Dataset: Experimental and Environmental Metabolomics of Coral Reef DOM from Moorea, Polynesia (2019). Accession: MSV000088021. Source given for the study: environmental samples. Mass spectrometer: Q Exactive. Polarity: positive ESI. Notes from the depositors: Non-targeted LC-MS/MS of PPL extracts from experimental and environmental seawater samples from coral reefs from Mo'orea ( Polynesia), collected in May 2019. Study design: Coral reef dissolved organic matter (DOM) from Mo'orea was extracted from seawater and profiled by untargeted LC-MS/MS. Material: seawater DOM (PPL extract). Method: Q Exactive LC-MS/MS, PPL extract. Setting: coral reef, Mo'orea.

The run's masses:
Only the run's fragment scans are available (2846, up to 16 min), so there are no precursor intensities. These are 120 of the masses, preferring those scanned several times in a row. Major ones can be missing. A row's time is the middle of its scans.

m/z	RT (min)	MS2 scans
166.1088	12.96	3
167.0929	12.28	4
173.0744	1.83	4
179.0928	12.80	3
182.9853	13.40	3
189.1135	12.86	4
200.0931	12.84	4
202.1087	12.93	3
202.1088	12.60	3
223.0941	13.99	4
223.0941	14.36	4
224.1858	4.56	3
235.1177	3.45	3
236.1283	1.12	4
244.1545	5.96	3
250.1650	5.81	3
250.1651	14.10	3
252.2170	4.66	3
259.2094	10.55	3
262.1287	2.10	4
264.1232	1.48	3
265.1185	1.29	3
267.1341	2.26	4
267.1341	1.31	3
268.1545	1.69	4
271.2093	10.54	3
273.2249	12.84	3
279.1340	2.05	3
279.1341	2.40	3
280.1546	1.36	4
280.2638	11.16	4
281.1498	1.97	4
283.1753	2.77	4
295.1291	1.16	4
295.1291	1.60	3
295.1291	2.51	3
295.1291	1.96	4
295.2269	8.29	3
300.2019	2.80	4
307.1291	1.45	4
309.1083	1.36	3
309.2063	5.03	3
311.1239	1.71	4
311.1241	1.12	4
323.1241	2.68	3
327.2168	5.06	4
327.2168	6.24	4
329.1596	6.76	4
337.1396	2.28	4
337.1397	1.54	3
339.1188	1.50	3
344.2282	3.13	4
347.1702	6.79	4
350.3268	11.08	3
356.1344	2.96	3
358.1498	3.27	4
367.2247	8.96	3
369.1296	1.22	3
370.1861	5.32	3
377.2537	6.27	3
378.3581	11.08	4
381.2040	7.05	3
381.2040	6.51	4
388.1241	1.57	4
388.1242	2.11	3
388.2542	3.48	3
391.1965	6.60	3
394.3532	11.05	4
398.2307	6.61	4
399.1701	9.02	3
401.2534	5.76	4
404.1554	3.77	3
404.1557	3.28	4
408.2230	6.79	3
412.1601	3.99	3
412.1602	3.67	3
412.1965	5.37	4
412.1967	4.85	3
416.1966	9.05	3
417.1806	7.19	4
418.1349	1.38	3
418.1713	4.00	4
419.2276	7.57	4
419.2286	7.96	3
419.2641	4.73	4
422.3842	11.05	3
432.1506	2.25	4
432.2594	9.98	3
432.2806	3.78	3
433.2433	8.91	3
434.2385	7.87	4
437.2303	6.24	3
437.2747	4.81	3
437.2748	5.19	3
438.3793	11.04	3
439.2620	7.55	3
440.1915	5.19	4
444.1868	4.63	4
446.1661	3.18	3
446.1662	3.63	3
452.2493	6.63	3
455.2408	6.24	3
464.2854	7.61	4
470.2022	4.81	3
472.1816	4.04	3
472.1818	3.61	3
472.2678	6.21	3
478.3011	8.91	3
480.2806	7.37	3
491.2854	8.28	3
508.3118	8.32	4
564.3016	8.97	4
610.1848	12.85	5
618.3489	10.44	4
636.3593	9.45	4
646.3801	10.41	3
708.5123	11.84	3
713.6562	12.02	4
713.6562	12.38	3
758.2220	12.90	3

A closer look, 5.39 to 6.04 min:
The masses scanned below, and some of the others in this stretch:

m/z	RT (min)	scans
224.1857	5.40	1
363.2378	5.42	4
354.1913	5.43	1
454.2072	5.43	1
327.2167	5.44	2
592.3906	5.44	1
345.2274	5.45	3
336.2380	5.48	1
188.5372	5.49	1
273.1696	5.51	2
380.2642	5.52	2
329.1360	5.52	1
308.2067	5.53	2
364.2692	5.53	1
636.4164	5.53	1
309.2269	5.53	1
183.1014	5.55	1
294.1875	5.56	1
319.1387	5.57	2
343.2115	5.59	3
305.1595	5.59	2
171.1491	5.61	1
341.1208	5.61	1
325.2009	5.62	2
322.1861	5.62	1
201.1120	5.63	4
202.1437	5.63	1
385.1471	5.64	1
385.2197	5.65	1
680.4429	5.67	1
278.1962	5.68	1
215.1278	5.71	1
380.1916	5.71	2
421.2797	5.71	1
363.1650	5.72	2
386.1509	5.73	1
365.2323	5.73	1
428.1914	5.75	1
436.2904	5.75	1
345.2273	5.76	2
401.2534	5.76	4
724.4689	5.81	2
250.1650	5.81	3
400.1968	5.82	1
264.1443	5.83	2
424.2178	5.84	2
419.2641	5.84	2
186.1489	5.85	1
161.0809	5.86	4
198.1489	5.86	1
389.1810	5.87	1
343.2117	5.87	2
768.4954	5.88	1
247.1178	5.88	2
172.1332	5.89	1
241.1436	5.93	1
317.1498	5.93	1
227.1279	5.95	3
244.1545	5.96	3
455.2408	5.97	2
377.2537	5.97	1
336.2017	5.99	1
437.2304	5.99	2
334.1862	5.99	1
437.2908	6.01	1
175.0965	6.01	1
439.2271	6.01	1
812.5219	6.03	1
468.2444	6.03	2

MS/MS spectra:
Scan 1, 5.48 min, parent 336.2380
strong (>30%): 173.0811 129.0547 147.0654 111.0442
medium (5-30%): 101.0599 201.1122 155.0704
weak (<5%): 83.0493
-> Likely formula C16H30O6 ([M+NH4]+, ion C16H34NO6+).
Peaks: m/z 83.0493 C5H7O+ | m/z 101.0599 C5H9O2+ | m/z 111.0442 C6H7O2+ | m/z 147.0654 C6H11O4+ | m/z 155.0704 C8H11O3+ | m/z 173.0811 C8H13O4+

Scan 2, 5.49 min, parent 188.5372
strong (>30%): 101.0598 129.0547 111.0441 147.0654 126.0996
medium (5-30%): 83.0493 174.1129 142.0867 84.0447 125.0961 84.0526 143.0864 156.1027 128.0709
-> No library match. No confident formula.

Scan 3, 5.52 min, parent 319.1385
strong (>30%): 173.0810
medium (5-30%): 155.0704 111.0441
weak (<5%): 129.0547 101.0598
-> [M+H]+ of C14H22O8; a weak lead is 6-[2-(5-carboxypentanoyloxy)ethoxy]-6-oxohexanoic acid, O=C(O)CCCCC(=O)OCCOC(=O)CCCCC(=O)O or something close to it.
Structure candidates for C14H22O8 [M+H]+, most likely first: 6-[2-(5-carboxypentanoyloxy)ethoxy]-6-oxohexanoic acid, O=C(O)CCCCC(=O)OCCOC(=O)CCCCC(=O)O: 37% | not listed: 63%
Peaks: m/z 101.0598 C5H9O2+ | m/z 111.0441 C6H7O2+ | m/z 155.0704 C8H11O3+ | m/z 173.0810 C8H13O4+

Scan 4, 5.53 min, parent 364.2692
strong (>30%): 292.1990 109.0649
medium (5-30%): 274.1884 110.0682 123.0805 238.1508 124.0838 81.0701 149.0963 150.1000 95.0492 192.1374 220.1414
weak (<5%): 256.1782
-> Ion formula C18H38NO6+; adduct and structure open. This scan alone may not settle the call. Some main peaks are unassigned, so the spectrum may be mixed.

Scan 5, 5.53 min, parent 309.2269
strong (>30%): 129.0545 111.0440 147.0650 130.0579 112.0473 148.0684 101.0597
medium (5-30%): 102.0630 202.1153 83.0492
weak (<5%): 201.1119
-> Tentative composition C15H33O6+.
Peaks: m/z 83.0492 C5H7O+ | m/z 101.0597 C5H9O2+ | m/z 111.0440 C6H7O2+ | m/z 147.0650 C6H11O4+

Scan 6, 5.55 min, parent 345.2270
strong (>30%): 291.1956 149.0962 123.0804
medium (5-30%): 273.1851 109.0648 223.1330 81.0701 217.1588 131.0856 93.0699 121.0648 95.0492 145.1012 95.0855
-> [M+H]+ of C18H32O6; a weak lead is delta14-9-PhytoF, CCC(O)C=CC(O)C1CC(O)C(CCCCCCCC(=O)O)O1 or something close to it.
Structure candidates for C18H32O6 [M+H]+, most likely first: delta14-9-PhytoF, CCC(O)C=CC(O)C1CC(O)C(CCCCCCCC(=O)O)O1: 8% | FA 18:2+4O, CCC(O)C1CC(O)C(C=CC(O)CCCCCCCC(=O)O)O1: 5% | delta14-10-PhytoF, CCC(O)C=CC1OC(C(O)CCCCCCCC(=O)O)CC1O: 4% | not listed: 83%
Peaks: m/z 81.0701 C6H9+ | m/z 93.0699 C7H9+ | m/z 95.0492 C6H7O+ | m/z 95.0855 C7H11+ | m/z 109.0648 C7H9O+ | m/z 121.0648 C8H9O+ | m/z 123.0804 C8H11O+ | m/z 131.0856 C10H11+ | m/z 145.1012 C11H13+ | m/z 149.0962 C10H13O+ | m/z 217.1588 C15H21O+ | m/z 273.1851 C18H25O2+ | m/z 291.1956 C18H27O3+ (3 H2O lost)

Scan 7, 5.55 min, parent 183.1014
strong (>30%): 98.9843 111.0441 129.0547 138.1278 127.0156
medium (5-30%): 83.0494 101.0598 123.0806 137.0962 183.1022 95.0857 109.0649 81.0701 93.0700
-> Ion formula C10H15O3+; adduct and structure open.
Peaks: m/z 81.0701 C6H9+ | m/z 83.0494 C5H7O+ | m/z 93.0700 C7H9+ (C3H6O3 lost) | m/z 95.0857 C7H11+ (C3H4O3 lost) | m/z 101.0598 C5H9O2+ (C5H6O lost) | m/z 109.0649 C7H9O+ (C3H6O2 lost) | m/z 111.0441 C6H7O2+ (C4H8O lost) | m/z 123.0806 C8H11O+ (C2H4O2 lost) | m/z 137.0962 C9H13O+ (CH2O2 lost) | m/z 183.1022 C10H15O3+ (precursor)

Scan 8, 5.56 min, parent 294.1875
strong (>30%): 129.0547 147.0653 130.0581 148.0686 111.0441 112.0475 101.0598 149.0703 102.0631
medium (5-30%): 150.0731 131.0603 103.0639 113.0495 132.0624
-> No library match. No confident formula.

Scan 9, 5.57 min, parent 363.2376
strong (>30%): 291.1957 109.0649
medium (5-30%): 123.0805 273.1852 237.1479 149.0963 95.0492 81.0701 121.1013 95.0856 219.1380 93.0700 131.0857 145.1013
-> Likely formula C18H34O7 ([M+H]+, ion C18H35O7+).
Peaks: m/z 81.0701 C6H9+ | m/z 93.0700 C7H9+ | m/z 95.0492 C6H7O+ | m/z 95.0856 C7H11+ | m/z 109.0649 C7H9O+ | m/z 121.1013 C9H13+ | m/z 123.0805 C8H11O+ | m/z 131.0857 C10H11+ | m/z 145.1013 C11H13+ | m/z 149.0963 C10H13O+ | m/z 273.1852 C18H25O2+ | m/z 291.1957 C18H27O3+

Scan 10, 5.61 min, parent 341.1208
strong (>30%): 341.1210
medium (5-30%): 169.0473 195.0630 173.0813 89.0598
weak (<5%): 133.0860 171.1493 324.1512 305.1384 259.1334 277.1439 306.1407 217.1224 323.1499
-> Elutes with scan 3, and the two masses fit one molecule, C14H22O8, as [M+H]+ there and [M+Na]+ here. [M+Na]+ of C14H22O8; a weak lead is 6-[2-(5-carboxypentanoyloxy)ethoxy]-6-oxohexanoic acid, O=C(O)CCCCC(=O)OCCOC(=O)CCCCC(=O)O or something close to it.
Structure candidates for C14H22O8 [M+Na]+, most likely first: 6-[2-(5-carboxypentanoyloxy)ethoxy]-6-oxohexanoic acid, O=C(O)CCCCC(=O)OCCOC(=O)CCCCC(=O)O: 27% | not listed: 73%
Peaks: m/z 89.0598 C4H9O2+ | m/z 133.0860 C6H13O3+ | m/z 169.0473 C6H10NaO4+ | m/z 173.0813 C8H13O4+ | m/z 195.0630 C8H12NaO4+ | m/z 341.1210 C14H22NaO8+ (precursor)

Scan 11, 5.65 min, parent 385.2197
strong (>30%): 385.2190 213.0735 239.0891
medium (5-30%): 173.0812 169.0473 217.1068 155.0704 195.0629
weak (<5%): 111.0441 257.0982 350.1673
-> Likely formula C18H34O7 ([M+Na]+, ion C18H34NaO7+). This ion alone may not settle the call.
Peaks: m/z 111.0441 C6H7O2+ | m/z 155.0704 C8H11O3+ | m/z 169.0473 C6H10NaO4+ | m/z 173.0812 C8H13O4+ | m/z 195.0629 C8H12NaO4+ | m/z 213.0735 C8H14NaO5+ | m/z 217.1068 C10H17O5+ | m/z 239.0891 C10H16NaO5+ | m/z 385.2190 C18H34NaO7+ (precursor)

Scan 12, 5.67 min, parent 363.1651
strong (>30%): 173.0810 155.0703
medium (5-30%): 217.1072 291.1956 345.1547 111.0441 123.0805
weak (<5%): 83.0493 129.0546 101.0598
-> [M+H]+ of C16H26O9; best candidate, uncertain: O=C(O)CCCCC(=O)OCCOCCOC(=O)CCCCC(=O)O. Likely class: Carboxylic acids and derivatives.
Structure candidates for C16H26O9 [M+H]+, most likely first: O=C(O)CCCCC(=O)OCCOCCOC(=O)CCCCC(=O)O: 54% | not listed: 46%
Peaks: m/z 83.0493 C5H7O+ | m/z 101.0598 C5H9O2+ | m/z 111.0441 C6H7O2+ | m/z 123.0805 C8H11O+ | m/z 155.0703 C8H11O3+ | m/z 173.0810 C8H13O4+ | m/z 217.1072 C10H17O5+ | m/z 345.1547 C16H25O8+ (H2O lost)

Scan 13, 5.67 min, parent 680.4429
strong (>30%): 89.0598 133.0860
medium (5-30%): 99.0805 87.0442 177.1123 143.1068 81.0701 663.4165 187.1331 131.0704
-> [M+NH4]+ of C30H62O15; a weak lead is OCCOCCOCCOCCOCCOCCOCCCCOCCOCCOCCOCCOCCOCCOCCO or something close to it.
Peaks: m/z 81.0701 C6H9+ | m/z 87.0442 C4H7O2+ | m/z 89.0598 C4H9O2+ | m/z 99.0805 C6H11O+ | m/z 131.0704 C6H11O3+ | m/z 133.0860 C6H13O3+ | m/z 143.1068 C8H15O2+ | m/z 177.1123 C8H17O4+ | m/z 187.1331 C10H19O3+ | m/z 663.4165 C30H63O15+ (NH3 lost)

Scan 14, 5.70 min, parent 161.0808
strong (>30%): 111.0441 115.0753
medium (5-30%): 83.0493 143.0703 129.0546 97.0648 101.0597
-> Ion formula C7H13O4+; adduct and structure open. Possibly formed in the source.
Peaks: m/z 83.0493 C5H7O+ (C2H6O3 lost) | m/z 97.0648 C6H9O+ (CH2O2 + H2O lost) | m/z 101.0597 C5H9O2+ (C2H4O2 lost) | m/z 111.0441 C6H7O2+ | m/z 115.0753 C6H11O2+ (CH2O2 lost) | m/z 143.0703 C7H11O3+ (H2O lost)

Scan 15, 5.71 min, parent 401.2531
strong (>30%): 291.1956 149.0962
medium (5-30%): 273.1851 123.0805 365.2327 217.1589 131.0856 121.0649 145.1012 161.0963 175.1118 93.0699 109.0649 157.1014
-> Likely formula C21H36O7 ([M+H]+, ion C21H37O7+).
Peaks: m/z 93.0699 C7H9+ | m/z 109.0649 C7H9O+ | m/z 121.0649 C8H9O+ | m/z 123.0805 C8H11O+ | m/z 131.0856 C10H11+ | m/z 145.1012 C11H13+ | m/z 149.0962 C10H13O+ | m/z 157.1014 C12H13+ | m/z 161.0963 C11H13O+ | m/z 175.1118 C12H15O+ | m/z 217.1589 C15H21O+ | m/z 273.1851 C18H25O2+ | m/z 291.1956 C18H27O3+ | m/z 365.2327 C21H33O5+ (2 H2O lost)

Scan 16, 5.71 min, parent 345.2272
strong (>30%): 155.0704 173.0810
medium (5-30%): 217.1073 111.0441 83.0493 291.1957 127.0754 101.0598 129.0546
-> Likely formula C18H32O6 ([M+H]+, ion C18H33O6+).
Peaks: m/z 83.0493 C5H7O+ | m/z 101.0598 C5H9O2+ | m/z 111.0441 C6H7O2+ | m/z 127.0754 C7H11O2+ | m/z 155.0704 C8H11O3+ | m/z 173.0810 C8H13O4+ | m/z 217.1073 C10H17O5+ | m/z 291.1957 C18H27O3+ (3 H2O lost)

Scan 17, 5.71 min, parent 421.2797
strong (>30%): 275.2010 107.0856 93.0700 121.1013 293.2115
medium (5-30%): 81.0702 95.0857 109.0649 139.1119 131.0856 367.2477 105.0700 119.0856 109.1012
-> A weak lead: MG 18:1;O4, C21H40O8, [M+H]+.
Peaks: m/z 81.0702 C6H9+ | m/z 93.0700 C7H9+ | m/z 95.0857 C7H11+ | m/z 105.0700 C8H9+ | m/z 107.0856 C8H11+ | m/z 109.0649 C7H9O+ | m/z 109.1012 C8H13+ | m/z 119.0856 C9H11+ | m/z 121.1013 C9H13+ | m/z 131.0856 C10H11+ | m/z 139.1119 C9H15O+ | m/z 275.2010 C18H27O2+ | m/z 293.2115 C18H29O3+ | m/z 367.2477 C21H35O5+ (3 H2O lost)

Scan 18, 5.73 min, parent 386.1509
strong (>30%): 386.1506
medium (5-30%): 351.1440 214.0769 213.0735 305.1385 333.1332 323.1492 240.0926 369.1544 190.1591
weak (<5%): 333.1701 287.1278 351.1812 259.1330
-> Tentative composition C16H26NaO9+. What was isolated is the M+1 isotope of that ion.

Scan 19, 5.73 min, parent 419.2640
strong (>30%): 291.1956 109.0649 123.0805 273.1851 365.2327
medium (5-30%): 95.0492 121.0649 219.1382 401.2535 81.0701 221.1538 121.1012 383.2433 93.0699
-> Likely formula C21H38O8 ([M+H]+, ion C21H39O8+).
Peaks: m/z 81.0701 C6H9+ | m/z 93.0699 C7H9+ | m/z 95.0492 C6H7O+ | m/z 109.0649 C7H9O+ | m/z 121.0649 C8H9O+ | m/z 121.1012 C9H13+ | m/z 123.0805 C8H11O+ | m/z 219.1382 C14H19O2+ | m/z 221.1538 C14H21O2+ | m/z 273.1851 C18H25O2+ | m/z 291.1956 C18H27O3+ | m/z 365.2327 C21H33O5+ (3 H2O lost) | m/z 383.2433 C21H35O6+ (2 H2O lost) | m/z 401.2535 C21H37O7+ (H2O lost)

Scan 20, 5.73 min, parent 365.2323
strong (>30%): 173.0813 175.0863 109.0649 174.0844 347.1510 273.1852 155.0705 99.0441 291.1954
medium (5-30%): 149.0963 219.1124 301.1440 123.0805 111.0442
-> Appears at about the same time as scan 15, and together they fit one molecule, C21H36O7, as [M+H]+ there and [M+H-2H2O]+ here. That would make the ion C21H33O5+.
Structure candidates for C21H32O5 [M+H]+, most likely first: 20alpha-Dihydrocortisol, CC12CCC(=O)C=C1CCC1C2C(O)CC2(C)C1CCC2(O)C(O)CO: 38% | C=C(C(=O)OC)C1CCC(C)(O)C(=O)CCC(C)=CCCC2(C)OC2C1: 9% | CC12C=CC(=O)CC1CCC1C2C(O)CC2(C)C1CCC2(O)C(O)CO: 3% | not listed: 50%
Peaks: m/z 99.0441 C5H7O2+ | m/z 109.0649 C7H9O+ | m/z 111.0442 C6H7O2+ | m/z 123.0805 C8H11O+ | m/z 149.0963 C10H13O+ | m/z 155.0705 C8H11O3+ | m/z 173.0813 C8H13O4+ | m/z 273.1852 C18H25O2+ (C3H8O3 lost) | m/z 291.1954 C18H27O3+ (C3H6O2 lost)

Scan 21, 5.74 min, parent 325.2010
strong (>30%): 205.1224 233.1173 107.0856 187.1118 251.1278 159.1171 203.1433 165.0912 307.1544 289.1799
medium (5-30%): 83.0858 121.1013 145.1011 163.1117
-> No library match. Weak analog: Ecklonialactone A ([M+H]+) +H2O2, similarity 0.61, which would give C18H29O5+. Ranked ion formulas (unconfirmed): C18H29O5+ 0.87. If C18H29O5+: peaks explained: 289.1799 C18H25O3+, 251.1278 C14H19O4+, 205.1224 C13H17O2+, 203.1433 C14H19O+, 165.0912 C10H13O2+, 163.1117 C11H15O+, 159.1171 C12H15+, 145.1011 C11H13+, 121.1013 C9H13+, 107.0856 C8H11+, 83.0858 C6H11+. Losses from the precursor: 2 H2O to 289.1799.

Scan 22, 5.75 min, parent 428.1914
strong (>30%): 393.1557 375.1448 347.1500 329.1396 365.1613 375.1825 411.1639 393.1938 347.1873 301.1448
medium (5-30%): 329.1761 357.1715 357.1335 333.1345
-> Likely formula C20H26O9 ([M+NH4]+, ion C20H30NO9+).
Peaks: m/z 329.1396 C19H21O5+ | m/z 333.1345 C18H21O6+ | m/z 347.1500 C19H23O6+ | m/z 357.1335 C20H21O6+ | m/z 375.1448 C20H23O7+ (2 H2O + NH3 lost) | m/z 393.1557 C20H25O8+ (H2O + NH3 lost) | m/z 411.1639 C20H27O9+ (NH3 lost)

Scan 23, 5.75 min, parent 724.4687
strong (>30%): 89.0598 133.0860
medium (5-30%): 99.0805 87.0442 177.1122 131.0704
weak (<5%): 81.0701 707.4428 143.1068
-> Tentative composition C32H70NO16+.
Structure candidates for C32H66O16 [M+NH4]+, most likely first: OCCOCCOCCOCCOCCOCCOCCOCCCCOCCOCCOCCOCCOCCOCCOCCO (in silico): 11% | CCOCCOCCOCCOCCOCCOCCOCCOCCOCCOCCOCCOCCOCCOCCOCCO: 4% | not listed: 85%
Peaks: m/z 81.0701 C6H9+ | m/z 87.0442 C4H7O2+ | m/z 89.0598 C4H9O2+ | m/z 99.0805 C6H11O+ | m/z 131.0704 C6H11O3+ | m/z 133.0860 C6H13O3+ | m/z 143.1068 C8H15O2+ | m/z 177.1122 C8H17O4+ | m/z 707.4428 C32H67O16+ (NH3 lost)

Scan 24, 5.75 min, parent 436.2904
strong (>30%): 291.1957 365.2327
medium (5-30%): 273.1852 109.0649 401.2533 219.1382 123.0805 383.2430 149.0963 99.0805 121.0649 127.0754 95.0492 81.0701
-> Tentative composition C21H42NO8+.
Peaks: m/z 81.0701 C6H9+ | m/z 95.0492 C6H7O+ | m/z 99.0805 C6H11O+ | m/z 109.0649 C7H9O+ | m/z 121.0649 C8H9O+ | m/z 123.0805 C8H11O+ | m/z 127.0754 C7H11O2+ | m/z 149.0963 C10H13O+ | m/z 219.1382 C14H19O2+ | m/z 273.1852 C18H25O2+ | m/z 291.1957 C18H27O3+ | m/z 365.2327 C21H33O5+ | m/z 383.2430 C21H35O6+ (2 H2O + NH3 lost) | m/z 401.2533 C21H37O7+ (H2O + NH3 lost)

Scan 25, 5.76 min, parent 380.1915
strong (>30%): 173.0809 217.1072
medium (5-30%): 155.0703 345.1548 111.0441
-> Comes out with scan 12, and together they fit one molecule, C16H26O9, as [M+H]+ there and [M+NH4]+ here. Likely O=C(O)CCCCC(=O)OCCOCCOC(=O)CCCCC(=O)O (C16H26O9, [M+NH4]+). Likely class: Carboxylic acids and derivatives.
Structure candidates for C16H26O9 [M+NH4]+, most likely first: O=C(O)CCCCC(=O)OCCOCCOC(=O)CCCCC(=O)O: 79% | not listed: 21%
Peaks: m/z 111.0441 C6H7O2+ | m/z 155.0703 C8H11O3+ | m/z 173.0809 C8H13O4+ | m/z 217.1072 C10H17O5+ | m/z 345.1548 C16H25O8+ (H2O + NH3 lost)

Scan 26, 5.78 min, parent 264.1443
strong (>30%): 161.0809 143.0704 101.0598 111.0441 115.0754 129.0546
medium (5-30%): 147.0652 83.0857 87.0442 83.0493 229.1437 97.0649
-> Ion formula C11H22NO6+; adduct and structure open.
Peaks: m/z 83.0493 C5H7O+ | m/z 83.0857 C6H11+ | m/z 87.0442 C4H7O2+ | m/z 97.0649 C6H9O+ | m/z 101.0598 C5H9O2+ | m/z 111.0441 C6H7O2+ | m/z 115.0754 C6H11O2+ | m/z 143.0704 C7H11O3+ | m/z 147.0652 C6H11O4+ | m/z 161.0809 C7H13O4+

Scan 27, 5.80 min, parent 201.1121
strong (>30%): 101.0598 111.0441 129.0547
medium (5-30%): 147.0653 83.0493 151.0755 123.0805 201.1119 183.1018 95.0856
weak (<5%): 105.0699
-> Ion formula C10H17O4+; adduct and structure open.
Peaks: m/z 83.0493 C5H7O+ | m/z 95.0856 C7H11+ | m/z 101.0598 C5H9O2+ | m/z 105.0699 C8H9+ | m/z 111.0441 C6H7O2+ (C4H10O2 lost) | m/z 123.0805 C8H11O+ (C2H6O3 lost) | m/z 147.0653 C6H11O4+ (C4H6 lost) | m/z 151.0755 C9H11O2+ | m/z 183.1018 C10H15O3+ (H2O lost) | m/z 201.1119 C10H17O4+ (precursor)

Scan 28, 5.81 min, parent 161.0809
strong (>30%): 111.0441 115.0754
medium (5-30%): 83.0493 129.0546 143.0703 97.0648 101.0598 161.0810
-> Ion formula C7H13O4+; adduct and structure open. Possibly formed in the source.
Peaks: m/z 83.0493 C5H7O+ (C2H6O3 lost) | m/z 97.0648 C6H9O+ (CH2O2 + H2O lost) | m/z 101.0598 C5H9O2+ (C2H4O2 lost) | m/z 111.0441 C6H7O2+ | m/z 115.0754 C6H11O2+ (CH2O2 lost) | m/z 143.0703 C7H11O3+ (H2O lost) | m/z 161.0810 C7H13O4+ (precursor)

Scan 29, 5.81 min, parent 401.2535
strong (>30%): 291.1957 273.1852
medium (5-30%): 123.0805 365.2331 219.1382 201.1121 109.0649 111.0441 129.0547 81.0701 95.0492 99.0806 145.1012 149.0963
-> Appears at about the same time as scan 19, and the two masses fit one molecule, C21H38O8, as [M+H]+ there and [M+H-H2O]+ here. So this ion is probably C21H37O7+.
Peaks: m/z 81.0701 C6H9+ | m/z 95.0492 C6H7O+ | m/z 99.0806 C6H11O+ | m/z 109.0649 C7H9O+ | m/z 111.0441 C6H7O2+ | m/z 123.0805 C8H11O+ | m/z 145.1012 C11H13+ | m/z 149.0963 C10H13O+ | m/z 201.1121 C10H17O4+ | m/z 219.1382 C14H19O2+ | m/z 273.1852 C18H25O2+ | m/z 291.1957 C18H27O3+ | m/z 365.2331 C21H33O5+ (2 H2O lost)

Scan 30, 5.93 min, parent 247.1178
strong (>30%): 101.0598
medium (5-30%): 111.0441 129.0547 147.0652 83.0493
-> Tentative composition C11H19O6+.
Peaks: m/z 83.0493 C5H7O+ | m/z 101.0598 C5H9O2+ | m/z 111.0441 C6H7O2+ | m/z 147.0652 C6H11O4+

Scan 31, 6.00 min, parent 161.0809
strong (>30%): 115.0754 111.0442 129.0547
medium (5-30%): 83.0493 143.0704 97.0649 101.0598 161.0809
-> Ion formula C7H13O4+; adduct and structure open. Possibly formed in the source.
Peaks: m/z 83.0493 C5H7O+ (C2H6O3 lost) | m/z 97.0649 C6H9O+ (CH2O2 + H2O lost) | m/z 101.0598 C5H9O2+ (C2H4O2 lost) | m/z 111.0442 C6H7O2+ | m/z 115.0754 C6H11O2+ (CH2O2 lost) | m/z 143.0704 C7H11O3+ (H2O lost) | m/z 161.0809 C7H13O4+ (precursor)

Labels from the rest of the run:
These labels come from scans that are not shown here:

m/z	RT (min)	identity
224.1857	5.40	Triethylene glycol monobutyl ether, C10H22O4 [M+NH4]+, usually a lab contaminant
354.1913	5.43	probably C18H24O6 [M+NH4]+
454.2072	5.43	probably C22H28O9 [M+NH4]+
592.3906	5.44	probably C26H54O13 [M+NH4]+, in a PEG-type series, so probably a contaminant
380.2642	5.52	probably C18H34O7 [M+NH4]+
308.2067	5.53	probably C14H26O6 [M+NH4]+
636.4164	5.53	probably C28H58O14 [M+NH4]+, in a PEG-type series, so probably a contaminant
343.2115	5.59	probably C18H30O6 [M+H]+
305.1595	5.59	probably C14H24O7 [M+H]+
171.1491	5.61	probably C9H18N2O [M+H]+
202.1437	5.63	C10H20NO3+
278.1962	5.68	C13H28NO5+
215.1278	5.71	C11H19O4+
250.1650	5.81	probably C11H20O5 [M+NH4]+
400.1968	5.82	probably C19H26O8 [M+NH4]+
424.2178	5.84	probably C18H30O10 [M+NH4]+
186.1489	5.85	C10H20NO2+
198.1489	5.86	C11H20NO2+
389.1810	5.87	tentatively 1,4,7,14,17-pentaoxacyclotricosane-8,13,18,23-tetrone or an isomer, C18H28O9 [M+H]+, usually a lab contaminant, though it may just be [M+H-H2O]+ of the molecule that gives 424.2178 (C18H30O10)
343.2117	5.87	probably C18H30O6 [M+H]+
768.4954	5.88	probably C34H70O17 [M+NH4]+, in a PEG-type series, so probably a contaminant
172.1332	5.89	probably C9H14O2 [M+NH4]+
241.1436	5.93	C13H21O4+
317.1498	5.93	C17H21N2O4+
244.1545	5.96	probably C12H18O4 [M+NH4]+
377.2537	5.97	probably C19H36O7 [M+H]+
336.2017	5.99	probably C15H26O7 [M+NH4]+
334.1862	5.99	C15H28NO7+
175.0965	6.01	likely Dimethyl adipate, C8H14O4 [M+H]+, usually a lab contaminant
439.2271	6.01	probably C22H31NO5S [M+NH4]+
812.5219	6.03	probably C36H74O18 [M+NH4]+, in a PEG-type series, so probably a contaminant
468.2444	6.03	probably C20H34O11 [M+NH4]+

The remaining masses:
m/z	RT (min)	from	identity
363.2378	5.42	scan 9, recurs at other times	probably C18H34O7 [M+H]+ (perhaps background, or a peak's tail)
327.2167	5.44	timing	probably [M+H-2H2O]+ of the molecule that gives 380.2642 (C18H34O7)
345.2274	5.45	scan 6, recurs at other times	tentatively delta14-9-PhytoF or an isomer, C18H32O6 [M+H]+ (perhaps background, or a peak's tail)
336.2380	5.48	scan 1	probably C16H30O6 [M+NH4]+
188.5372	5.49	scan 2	not assigned
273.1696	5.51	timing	probably [M+H-H2O]+ of the molecule that gives 308.2067 (C14H26O6)
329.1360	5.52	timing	probably [M+K]+ of the molecule that gives 308.2067 (C14H26O6)
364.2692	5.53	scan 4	probably C18H38NO6+ (the spectrum may be mixed)
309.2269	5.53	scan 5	tentatively C15H33O6+
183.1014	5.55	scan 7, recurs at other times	C10H15O3+ (perhaps background, or a peak's tail)
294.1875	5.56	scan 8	not assigned
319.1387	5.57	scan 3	tentatively 6-[2-(5-carboxypentanoyloxy)ethoxy]-6-oxohexanoic acid or an isomer, C14H22O8 [M+H]+, usually a lab contaminant
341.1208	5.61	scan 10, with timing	probably [M+Na]+ of the molecule that gives 319.1387 (C14H22O8), usually a lab contaminant
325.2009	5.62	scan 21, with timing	probably [M+H-H2O]+ of the molecule that gives 343.2115 (C18H30O6)
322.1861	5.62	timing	probably [M+NH4]+ of the molecule that gives 305.1595 (C14H24O7)
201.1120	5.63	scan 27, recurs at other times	C10H17O4+ (perhaps background, or a peak's tail)
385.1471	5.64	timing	probably [M+Na]+ of the molecule that gives 380.1916 (likely O=C(O)CCCCC(=O)OCCOCCOC(=O)CCCCC(=O)O), usually a lab contaminant
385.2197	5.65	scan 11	probably C18H34O7 [M+Na]+
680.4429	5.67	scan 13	tentatively OCCOCCOCCOCCOCCOCCOCCCCOCCOCCOCCOCCOCCOCCOCCO or an isomer, C30H62O15 [M+NH4]+, usually a lab contaminant
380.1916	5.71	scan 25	likely O=C(O)CCCCC(=O)OCCOCCOC(=O)CCCCC(=O)O, C16H26O9 [M+NH4]+, usually a lab contaminant
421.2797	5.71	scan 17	tentatively MG 18:1;O4, C21H40O8 [M+H]+
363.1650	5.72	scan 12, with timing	probably [M+H]+ of the molecule that gives 380.1916 (likely O=C(O)CCCCC(=O)OCCOCCOC(=O)CCCCC(=O)O), usually a lab contaminant
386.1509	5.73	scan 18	perhaps an isotope peak of C16H26NaO9+
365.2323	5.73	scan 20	probably C21H32O5 [M+H]+
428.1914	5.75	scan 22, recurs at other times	probably C20H26O9 [M+NH4]+ (perhaps background, or a peak's tail)
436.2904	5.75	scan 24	tentatively C21H42NO8+
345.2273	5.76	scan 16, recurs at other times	probably C18H32O6 [M+H]+ (perhaps background, or a peak's tail)
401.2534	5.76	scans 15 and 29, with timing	probably [M+H-H2O]+ of the molecule that gives 419.2641 (C21H38O8)
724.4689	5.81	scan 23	tentatively C32H70NO16+, in a PEG-type series, so probably a contaminant
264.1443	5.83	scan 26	C11H22NO6+
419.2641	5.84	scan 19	probably C21H38O8 [M+H]+
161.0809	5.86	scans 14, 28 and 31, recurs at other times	C7H13O4+ (perhaps background, or a peak's tail)
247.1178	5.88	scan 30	tentatively C11H19O6+
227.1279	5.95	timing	probably [M+H]+ of the molecule that gives 244.1545 (C12H18O4)
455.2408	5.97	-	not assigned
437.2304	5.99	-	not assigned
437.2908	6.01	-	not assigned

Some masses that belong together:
- At 5.52 min, 2 masses probably come from one molecule, C18H34O7: 380.2642 [M+NH4]+ and 327.2167 [M+H-2H2O]+.
- At 5.53 min, 3 masses probably come from one molecule, C14H26O6: 308.2067 [M+NH4]+, 329.1360 [M+K]+ and 273.1696 [M+H-H2O]+.
- At 5.57 min, 2 masses probably come from one molecule, tentatively 6-[2-(5-carboxypentanoyloxy)ethoxy]-6-oxohexanoic acid or an isomer (C14H22O8), usually a lab contaminant: 319.1387 [M+H]+ and 341.1208 [M+Na]+.
- At 5.59 min, 2 masses probably come from one molecule, C18H30O6: 343.2115 [M+H]+ and 325.2009 [M+H-H2O]+.
- At 5.59 min, 2 masses probably come from one molecule, C14H24O7: 305.1595 [M+H]+ and 322.1861 [M+NH4]+.
- At 5.71 min, 3 masses probably come from one molecule, likely O=C(O)CCCCC(=O)OCCOCCOC(=O)CCCCC(=O)O (C16H26O9), usually a lab contaminant: 380.1916 [M+NH4]+, 363.1650 [M+H]+ and 385.1471 [M+Na]+.
- At 5.84 min, 2 masses probably come from one molecule, C21H38O8: 419.2641 [M+H]+ and 401.2534 [M+H-H2O]+.
- At 5.96 min, 2 masses probably come from one molecule, C12H18O4: 244.1545 [M+NH4]+ and 227.1279 [M+H]+.